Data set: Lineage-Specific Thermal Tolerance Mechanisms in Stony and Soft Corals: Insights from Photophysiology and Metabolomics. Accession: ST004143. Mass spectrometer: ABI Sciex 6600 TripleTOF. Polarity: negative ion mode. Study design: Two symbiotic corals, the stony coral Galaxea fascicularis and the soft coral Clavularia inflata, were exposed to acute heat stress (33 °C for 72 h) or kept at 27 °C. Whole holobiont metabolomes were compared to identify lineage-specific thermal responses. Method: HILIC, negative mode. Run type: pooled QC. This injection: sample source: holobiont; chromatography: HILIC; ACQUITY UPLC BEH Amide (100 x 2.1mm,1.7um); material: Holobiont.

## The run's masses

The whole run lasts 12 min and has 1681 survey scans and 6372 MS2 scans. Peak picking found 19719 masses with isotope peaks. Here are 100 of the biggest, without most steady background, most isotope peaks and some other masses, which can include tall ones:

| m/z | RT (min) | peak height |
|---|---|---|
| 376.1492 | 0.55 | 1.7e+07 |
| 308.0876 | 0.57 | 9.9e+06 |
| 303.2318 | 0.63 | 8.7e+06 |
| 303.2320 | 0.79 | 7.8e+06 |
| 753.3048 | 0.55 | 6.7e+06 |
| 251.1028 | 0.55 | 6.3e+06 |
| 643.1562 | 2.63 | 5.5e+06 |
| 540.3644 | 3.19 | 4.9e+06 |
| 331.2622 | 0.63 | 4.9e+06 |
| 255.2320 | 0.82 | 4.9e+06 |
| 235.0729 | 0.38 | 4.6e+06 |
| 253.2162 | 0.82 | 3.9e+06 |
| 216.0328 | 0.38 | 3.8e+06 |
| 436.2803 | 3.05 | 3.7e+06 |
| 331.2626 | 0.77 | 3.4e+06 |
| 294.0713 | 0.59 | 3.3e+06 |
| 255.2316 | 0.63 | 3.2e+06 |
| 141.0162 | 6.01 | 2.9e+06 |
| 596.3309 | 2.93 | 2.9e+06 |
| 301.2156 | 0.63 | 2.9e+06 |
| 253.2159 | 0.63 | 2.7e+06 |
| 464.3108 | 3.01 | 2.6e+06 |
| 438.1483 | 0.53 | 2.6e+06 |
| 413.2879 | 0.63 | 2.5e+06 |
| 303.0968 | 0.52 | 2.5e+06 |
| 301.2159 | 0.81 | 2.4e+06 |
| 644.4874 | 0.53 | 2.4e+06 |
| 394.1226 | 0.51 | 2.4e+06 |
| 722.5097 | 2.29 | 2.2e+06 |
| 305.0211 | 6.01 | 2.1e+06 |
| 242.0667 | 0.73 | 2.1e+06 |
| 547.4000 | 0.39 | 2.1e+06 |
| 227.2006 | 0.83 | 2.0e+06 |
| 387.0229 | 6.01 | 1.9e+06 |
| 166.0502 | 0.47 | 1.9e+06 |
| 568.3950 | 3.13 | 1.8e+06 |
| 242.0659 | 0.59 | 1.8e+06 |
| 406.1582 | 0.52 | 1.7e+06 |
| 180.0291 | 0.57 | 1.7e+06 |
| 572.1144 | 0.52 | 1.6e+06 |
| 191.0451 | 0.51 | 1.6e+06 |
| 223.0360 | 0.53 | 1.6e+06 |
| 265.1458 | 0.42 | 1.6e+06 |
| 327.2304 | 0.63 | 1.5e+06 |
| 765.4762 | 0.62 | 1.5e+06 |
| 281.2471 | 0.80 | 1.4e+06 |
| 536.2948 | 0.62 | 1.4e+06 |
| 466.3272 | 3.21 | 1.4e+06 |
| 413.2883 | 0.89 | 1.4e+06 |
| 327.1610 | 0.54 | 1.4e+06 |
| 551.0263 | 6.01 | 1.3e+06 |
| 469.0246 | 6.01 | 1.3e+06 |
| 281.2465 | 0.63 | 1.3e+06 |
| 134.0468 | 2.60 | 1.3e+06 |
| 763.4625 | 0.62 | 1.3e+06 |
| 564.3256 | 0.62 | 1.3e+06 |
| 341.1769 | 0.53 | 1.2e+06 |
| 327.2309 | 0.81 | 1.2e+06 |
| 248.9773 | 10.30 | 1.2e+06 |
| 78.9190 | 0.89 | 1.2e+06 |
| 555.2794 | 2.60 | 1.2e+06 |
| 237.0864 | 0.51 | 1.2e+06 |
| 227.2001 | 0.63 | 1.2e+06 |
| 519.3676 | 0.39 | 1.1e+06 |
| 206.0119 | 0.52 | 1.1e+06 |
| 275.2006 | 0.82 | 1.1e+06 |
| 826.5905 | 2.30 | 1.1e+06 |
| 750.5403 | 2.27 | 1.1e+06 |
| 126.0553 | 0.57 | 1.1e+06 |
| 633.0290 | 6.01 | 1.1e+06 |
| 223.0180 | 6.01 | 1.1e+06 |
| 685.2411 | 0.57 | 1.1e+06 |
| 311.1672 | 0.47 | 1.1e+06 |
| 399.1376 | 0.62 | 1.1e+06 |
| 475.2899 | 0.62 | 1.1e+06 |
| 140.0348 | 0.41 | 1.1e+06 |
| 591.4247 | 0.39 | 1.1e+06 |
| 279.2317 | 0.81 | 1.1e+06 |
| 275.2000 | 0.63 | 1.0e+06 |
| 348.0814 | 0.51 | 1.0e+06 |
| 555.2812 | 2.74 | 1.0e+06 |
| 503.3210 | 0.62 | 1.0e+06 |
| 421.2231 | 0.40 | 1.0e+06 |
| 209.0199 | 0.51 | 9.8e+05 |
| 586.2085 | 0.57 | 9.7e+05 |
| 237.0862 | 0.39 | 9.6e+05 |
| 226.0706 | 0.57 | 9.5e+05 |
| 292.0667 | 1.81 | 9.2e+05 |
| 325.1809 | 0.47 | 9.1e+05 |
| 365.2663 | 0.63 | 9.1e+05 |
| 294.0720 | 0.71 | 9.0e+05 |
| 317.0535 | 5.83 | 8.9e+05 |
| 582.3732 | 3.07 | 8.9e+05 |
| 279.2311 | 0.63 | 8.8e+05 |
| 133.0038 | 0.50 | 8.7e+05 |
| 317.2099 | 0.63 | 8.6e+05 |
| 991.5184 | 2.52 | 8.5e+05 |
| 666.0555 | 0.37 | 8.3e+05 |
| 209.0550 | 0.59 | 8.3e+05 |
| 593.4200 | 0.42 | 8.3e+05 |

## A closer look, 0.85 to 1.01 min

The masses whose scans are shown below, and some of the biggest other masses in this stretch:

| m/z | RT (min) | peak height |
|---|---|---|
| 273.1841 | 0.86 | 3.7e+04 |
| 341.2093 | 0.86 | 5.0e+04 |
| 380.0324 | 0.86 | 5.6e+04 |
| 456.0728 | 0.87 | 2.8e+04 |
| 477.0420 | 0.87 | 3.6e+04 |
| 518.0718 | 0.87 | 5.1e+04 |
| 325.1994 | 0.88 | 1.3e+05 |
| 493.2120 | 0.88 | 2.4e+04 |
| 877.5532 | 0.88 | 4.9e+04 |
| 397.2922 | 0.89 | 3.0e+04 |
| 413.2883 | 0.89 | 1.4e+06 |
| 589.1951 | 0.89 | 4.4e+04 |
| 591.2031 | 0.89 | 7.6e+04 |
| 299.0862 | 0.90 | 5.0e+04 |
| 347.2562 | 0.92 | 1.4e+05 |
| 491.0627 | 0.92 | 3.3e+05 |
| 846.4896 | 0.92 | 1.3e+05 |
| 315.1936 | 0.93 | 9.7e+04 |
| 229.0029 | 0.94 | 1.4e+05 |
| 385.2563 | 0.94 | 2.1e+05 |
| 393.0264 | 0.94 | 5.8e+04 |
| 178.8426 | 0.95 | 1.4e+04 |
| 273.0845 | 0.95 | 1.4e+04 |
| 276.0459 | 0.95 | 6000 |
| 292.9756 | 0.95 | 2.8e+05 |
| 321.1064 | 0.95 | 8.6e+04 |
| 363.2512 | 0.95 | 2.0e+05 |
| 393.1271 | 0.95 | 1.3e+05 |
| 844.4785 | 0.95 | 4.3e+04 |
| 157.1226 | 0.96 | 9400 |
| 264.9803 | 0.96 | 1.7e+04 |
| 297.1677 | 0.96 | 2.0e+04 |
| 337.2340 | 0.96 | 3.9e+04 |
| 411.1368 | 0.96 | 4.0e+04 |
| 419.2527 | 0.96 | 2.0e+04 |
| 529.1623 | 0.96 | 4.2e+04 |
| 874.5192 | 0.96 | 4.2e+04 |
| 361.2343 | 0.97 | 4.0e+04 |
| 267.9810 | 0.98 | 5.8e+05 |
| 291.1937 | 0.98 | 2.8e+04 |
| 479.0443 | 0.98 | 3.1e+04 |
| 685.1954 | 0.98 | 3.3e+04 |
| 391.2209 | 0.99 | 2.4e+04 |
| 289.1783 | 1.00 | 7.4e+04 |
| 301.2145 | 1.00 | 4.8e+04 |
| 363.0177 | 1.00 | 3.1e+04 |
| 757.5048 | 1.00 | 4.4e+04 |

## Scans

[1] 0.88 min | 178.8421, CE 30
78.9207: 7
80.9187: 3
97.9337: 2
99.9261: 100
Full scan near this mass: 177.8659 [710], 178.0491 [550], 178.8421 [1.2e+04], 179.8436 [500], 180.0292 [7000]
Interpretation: Reads as inorganic or metal-containing ion.

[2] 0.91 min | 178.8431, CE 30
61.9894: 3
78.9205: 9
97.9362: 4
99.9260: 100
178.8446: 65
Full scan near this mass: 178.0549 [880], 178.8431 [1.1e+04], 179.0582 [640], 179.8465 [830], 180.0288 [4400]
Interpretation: Reads as inorganic or metal-containing ion.

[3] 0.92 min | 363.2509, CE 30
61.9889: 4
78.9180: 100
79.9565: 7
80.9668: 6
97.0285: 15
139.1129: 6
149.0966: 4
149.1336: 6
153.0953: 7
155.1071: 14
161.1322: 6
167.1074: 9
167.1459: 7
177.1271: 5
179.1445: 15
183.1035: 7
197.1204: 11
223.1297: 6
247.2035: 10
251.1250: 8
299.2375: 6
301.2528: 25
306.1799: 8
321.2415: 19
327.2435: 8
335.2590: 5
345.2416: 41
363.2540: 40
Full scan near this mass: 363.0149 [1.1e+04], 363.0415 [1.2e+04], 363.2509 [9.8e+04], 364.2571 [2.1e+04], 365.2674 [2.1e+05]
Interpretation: Ion C22H35O4-, likely [M-H]- of C22H36O4; structure open. A better scan would help confirm this.
Assigned peaks: 363.2540 precursor; 345.2416 C22H33O3-; 335.2590 C21H35O3-; 321.2415 C20H33O3-; 301.2528 C21H33O-; 299.2375 C21H31O-; 247.2035 C17H27O-; 183.1035 C10H15O3-; 179.1445 C12H19O-; 177.1271 C12H17O-; 167.1074 C10H15O2-; 161.1322 C12H17-; 155.1071 C9H15O2-; 149.1336 C11H17-; 139.1129 C9H15O-; 97.0285 C5H5O2-

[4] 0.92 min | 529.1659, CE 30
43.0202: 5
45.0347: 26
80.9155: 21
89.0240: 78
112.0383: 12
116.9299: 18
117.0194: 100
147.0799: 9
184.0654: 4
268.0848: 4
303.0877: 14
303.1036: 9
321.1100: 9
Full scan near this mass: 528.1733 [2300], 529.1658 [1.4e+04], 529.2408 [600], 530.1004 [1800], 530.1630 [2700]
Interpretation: Tentative formulas, best first: C22H29N2O13-, score 0.25. Small ions: 89.0240 C3H5O3-, 45.0347 C2H5O-, 43.0202 C2H3O-. Possible markers: 89.0240 (lactate).

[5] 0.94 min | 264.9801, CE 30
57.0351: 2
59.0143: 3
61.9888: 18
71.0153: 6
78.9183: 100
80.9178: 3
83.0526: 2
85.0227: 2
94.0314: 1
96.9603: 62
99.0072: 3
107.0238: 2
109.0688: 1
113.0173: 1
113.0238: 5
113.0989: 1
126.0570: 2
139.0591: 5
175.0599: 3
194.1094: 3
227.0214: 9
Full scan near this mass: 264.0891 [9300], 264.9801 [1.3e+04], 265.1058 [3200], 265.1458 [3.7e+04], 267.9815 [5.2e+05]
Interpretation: Reads as inorganic or metal-containing ion. The spectrum may be mixed.

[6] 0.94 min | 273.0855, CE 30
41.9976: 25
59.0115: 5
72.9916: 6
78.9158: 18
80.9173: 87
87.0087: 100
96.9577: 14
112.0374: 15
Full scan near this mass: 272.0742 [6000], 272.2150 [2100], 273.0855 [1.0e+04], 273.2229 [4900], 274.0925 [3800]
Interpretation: Small ions: 87.0087 C3H3O3-, 72.9916 C2HO3-.

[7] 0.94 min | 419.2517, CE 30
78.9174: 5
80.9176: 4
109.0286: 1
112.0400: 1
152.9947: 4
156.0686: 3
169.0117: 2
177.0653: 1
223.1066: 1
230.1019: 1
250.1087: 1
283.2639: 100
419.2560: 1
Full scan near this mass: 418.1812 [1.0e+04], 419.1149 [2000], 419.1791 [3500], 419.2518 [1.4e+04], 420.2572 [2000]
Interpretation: Ion formula probably C21H40O6P-.
Structure candidates for C21H41O6P [M-H]-, most likely first: 0.46 CPA(18:0/0:0), CCCCCCCCCCCCCCCCCC(=O)OCC1COP(=O)(O)O1; 0.54 not listed
Assigned peaks: 419.2560 precursor; 283.2639 C18H35O2-

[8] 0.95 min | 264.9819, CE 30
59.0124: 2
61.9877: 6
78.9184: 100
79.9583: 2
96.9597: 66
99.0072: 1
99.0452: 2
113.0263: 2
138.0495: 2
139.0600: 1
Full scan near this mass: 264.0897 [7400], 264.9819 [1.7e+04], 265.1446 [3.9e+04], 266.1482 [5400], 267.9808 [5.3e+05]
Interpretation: Reads as inorganic or metal-containing ion. The spectrum may be mixed.

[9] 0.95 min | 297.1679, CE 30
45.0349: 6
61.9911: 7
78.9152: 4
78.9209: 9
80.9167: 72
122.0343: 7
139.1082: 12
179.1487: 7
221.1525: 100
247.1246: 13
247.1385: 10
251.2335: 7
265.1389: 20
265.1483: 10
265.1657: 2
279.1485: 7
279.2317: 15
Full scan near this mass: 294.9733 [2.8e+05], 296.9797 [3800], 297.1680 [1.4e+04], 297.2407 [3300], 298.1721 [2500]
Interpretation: Ion formula probably C16H25O5-. A better scan would help confirm this. Some main peaks are unassigned, so the spectrum may be mixed.

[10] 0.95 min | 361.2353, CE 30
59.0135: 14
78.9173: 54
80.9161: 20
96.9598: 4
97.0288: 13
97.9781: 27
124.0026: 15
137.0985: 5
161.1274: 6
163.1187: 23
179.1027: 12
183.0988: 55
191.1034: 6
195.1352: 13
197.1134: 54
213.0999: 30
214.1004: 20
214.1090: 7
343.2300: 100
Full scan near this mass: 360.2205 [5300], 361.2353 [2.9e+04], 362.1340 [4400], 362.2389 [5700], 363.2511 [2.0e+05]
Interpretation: Composition C22H33O4-; not identified further. A better scan would help confirm this. Some main peaks are unassigned, so the spectrum may be mixed.

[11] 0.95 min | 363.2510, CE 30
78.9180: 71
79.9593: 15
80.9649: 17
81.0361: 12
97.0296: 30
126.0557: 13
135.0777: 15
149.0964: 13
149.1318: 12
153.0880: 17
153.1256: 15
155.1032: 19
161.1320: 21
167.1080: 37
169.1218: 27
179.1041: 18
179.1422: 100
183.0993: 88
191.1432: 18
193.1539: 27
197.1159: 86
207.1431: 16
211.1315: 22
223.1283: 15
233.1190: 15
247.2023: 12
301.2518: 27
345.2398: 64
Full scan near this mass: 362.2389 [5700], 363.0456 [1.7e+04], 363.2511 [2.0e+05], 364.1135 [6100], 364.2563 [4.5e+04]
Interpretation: Ion C22H35O4-, likely [M-H]- of C22H36O4; structure open.
Assigned peaks: 345.2398 C22H33O3-; 301.2518 C21H33O-; 233.1190 C14H17O3-; 211.1315 C12H19O3-; 197.1159 C11H17O3-; 191.1432 C13H19O-; 179.1422 C12H19O-; 169.1218 C10H17O2-; 167.1080 C10H15O2-; 161.1320 C12H17-; 149.1318 C11H17-; 149.0964 C10H13O-; 97.0296 C5H5O2-; 81.0361 C5H5O-

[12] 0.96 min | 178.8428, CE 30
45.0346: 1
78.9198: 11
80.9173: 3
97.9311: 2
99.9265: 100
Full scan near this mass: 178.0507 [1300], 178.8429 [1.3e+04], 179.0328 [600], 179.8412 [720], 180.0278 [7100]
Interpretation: Reads as inorganic or metal-containing ion.

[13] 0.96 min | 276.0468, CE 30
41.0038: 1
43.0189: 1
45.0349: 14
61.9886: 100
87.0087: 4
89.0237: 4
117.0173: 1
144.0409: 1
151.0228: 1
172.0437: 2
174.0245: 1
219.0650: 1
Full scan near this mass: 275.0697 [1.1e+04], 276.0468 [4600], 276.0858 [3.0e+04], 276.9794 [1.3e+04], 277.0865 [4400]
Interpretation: Tentative formulas, best first: C6H15NO9P-, score 0.27; C11H9F3NO4-, score 0.16; C12H10N3O3S-, score 0.15. Small ions: 45.0349 C2H5O-. The spectrum may be mixed.

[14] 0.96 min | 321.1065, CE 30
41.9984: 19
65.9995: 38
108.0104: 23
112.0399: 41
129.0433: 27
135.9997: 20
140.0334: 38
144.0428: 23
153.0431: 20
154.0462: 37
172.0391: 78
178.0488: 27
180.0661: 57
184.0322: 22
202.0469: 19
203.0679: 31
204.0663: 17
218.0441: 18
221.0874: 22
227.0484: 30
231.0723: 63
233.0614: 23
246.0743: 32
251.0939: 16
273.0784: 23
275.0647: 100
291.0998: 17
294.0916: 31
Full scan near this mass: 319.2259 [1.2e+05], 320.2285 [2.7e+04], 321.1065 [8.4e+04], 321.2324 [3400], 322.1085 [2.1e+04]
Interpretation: Precursor loses C2H6O to 275.0647, C2H5NO2 to 246.0743.

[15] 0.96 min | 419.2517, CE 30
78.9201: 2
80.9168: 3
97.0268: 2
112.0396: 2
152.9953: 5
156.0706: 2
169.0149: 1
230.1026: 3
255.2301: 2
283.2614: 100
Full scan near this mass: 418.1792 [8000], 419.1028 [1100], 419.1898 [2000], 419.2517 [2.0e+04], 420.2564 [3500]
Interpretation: Ion formula probably C21H40O6P-.
Structure candidates for C21H41O6P [M-H]-, most likely first: 0.46 CPA(18:0/0:0), CCCCCCCCCCCCCCCCCC(=O)OCC1COP(=O)(O)O1; 0.54 not listed
Assigned peaks: 283.2614 C18H35O2-; 152.9953 C3H6O5P-

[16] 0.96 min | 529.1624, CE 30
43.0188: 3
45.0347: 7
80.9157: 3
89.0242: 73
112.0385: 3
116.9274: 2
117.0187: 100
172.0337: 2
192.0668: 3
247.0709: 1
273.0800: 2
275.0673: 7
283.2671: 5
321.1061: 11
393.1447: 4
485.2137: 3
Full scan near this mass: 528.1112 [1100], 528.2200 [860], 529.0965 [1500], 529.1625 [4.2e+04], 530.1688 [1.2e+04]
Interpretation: Tentative formulas, best first: C26H29N2O8S-, score 0.12. Small ions: 45.0347 C2H5O-.

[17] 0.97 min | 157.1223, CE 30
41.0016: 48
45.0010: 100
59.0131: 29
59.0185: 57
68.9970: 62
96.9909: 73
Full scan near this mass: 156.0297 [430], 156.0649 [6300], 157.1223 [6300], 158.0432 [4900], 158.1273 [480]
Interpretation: Ion formula probably C9H17O2-. Some main peaks are unassigned, so the spectrum may be mixed.

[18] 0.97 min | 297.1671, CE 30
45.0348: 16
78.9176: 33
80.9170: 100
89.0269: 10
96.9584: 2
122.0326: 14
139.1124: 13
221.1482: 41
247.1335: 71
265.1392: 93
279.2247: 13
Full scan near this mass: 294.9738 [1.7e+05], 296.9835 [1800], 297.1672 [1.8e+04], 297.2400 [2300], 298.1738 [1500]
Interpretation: Composition C16H25O5-; not identified further. A better scan would help confirm this. Some main peaks are unassigned, so the spectrum may be mixed.

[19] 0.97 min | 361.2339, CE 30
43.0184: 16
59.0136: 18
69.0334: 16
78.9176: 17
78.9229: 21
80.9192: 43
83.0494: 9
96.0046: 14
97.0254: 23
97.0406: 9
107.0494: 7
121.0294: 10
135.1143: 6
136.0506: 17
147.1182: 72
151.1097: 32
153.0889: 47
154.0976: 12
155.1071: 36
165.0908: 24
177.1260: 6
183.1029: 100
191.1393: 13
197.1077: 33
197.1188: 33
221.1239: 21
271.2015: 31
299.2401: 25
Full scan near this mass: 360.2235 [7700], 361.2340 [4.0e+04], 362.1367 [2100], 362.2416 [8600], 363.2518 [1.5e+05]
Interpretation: Composition C22H33O4-; not identified further. A better scan would help confirm this.
Assigned peaks: 299.2401 C21H31O-; 197.1188 C11H17O3-; 183.1029 C10H15O3-; 165.0908 C10H13O2-; 155.1071 C9H15O2-; 147.1182 C11H15-; 121.0294 C7H5O2-; 107.0494 C7H7O-; 83.0494 C5H7O-; 69.0334 C4H5O-; 59.0136 C2H3O2-; 43.0184 C2H3O-

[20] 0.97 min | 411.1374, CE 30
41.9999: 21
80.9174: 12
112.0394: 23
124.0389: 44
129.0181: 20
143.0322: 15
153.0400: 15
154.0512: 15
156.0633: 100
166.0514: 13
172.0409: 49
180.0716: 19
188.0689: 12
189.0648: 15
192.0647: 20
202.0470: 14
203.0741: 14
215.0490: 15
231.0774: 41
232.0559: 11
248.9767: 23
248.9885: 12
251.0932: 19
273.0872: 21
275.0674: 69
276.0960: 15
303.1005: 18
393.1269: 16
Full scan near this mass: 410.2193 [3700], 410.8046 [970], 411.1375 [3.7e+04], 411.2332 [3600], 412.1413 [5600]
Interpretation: Precursor loses H2O to 393.1269, C6H12O6 to 231.0774.

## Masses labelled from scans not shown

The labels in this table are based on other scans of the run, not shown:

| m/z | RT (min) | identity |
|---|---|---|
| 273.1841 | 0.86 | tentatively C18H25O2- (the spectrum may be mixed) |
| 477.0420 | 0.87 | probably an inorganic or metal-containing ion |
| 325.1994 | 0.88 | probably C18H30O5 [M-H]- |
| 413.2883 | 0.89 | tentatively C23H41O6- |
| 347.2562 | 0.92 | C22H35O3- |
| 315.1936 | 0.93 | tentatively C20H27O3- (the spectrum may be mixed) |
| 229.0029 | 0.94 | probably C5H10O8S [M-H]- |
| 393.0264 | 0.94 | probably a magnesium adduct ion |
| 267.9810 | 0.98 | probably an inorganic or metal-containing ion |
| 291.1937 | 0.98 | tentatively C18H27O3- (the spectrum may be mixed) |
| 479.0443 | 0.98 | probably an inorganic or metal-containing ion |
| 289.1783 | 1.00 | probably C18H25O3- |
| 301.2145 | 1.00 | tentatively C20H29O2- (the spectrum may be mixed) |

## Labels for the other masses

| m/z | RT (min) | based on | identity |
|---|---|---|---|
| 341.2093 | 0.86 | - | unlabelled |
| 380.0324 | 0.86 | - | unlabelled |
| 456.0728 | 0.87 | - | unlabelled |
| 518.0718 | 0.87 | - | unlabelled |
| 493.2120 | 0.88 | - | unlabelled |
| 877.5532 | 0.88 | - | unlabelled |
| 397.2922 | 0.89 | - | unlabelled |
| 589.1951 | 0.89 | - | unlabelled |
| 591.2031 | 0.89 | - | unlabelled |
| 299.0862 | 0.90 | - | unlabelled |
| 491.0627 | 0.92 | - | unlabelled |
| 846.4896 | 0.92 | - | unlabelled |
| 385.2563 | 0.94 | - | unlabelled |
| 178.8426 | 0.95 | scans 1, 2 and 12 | probably an inorganic or metal-containing ion |
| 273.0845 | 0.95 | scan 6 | unlabelled |
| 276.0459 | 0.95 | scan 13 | unlabelled |
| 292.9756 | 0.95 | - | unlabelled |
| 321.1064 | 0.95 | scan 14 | unlabelled |
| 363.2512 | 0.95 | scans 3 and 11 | probably C22H36O4 [M-H]- |
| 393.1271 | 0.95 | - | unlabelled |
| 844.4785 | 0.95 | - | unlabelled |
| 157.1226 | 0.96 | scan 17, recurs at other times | tentatively C9H17O2- (the spectrum may be mixed) (perhaps background, or a peak's tail) |
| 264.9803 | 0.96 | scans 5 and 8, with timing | probably [M+Cl]- of the molecule that gives 229.0029 (C5H10O8S) |
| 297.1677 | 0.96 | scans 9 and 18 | tentatively C16H25O5- (the spectrum may be mixed) |
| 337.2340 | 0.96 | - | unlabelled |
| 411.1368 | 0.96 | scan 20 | unlabelled |
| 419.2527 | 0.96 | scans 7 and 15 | tentatively C21H40O6P- |
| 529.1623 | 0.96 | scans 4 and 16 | unlabelled |
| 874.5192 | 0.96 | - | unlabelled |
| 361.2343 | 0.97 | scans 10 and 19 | probably C22H33O4- (the spectrum may be mixed) |
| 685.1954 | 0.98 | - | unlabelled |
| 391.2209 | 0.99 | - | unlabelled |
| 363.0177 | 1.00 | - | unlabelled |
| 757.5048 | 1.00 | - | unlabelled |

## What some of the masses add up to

- At 0.94 min, 2 masses probably come from one molecule, C5H10O8S: 229.0029 [M-H]- and 264.9803 [M+Cl]-.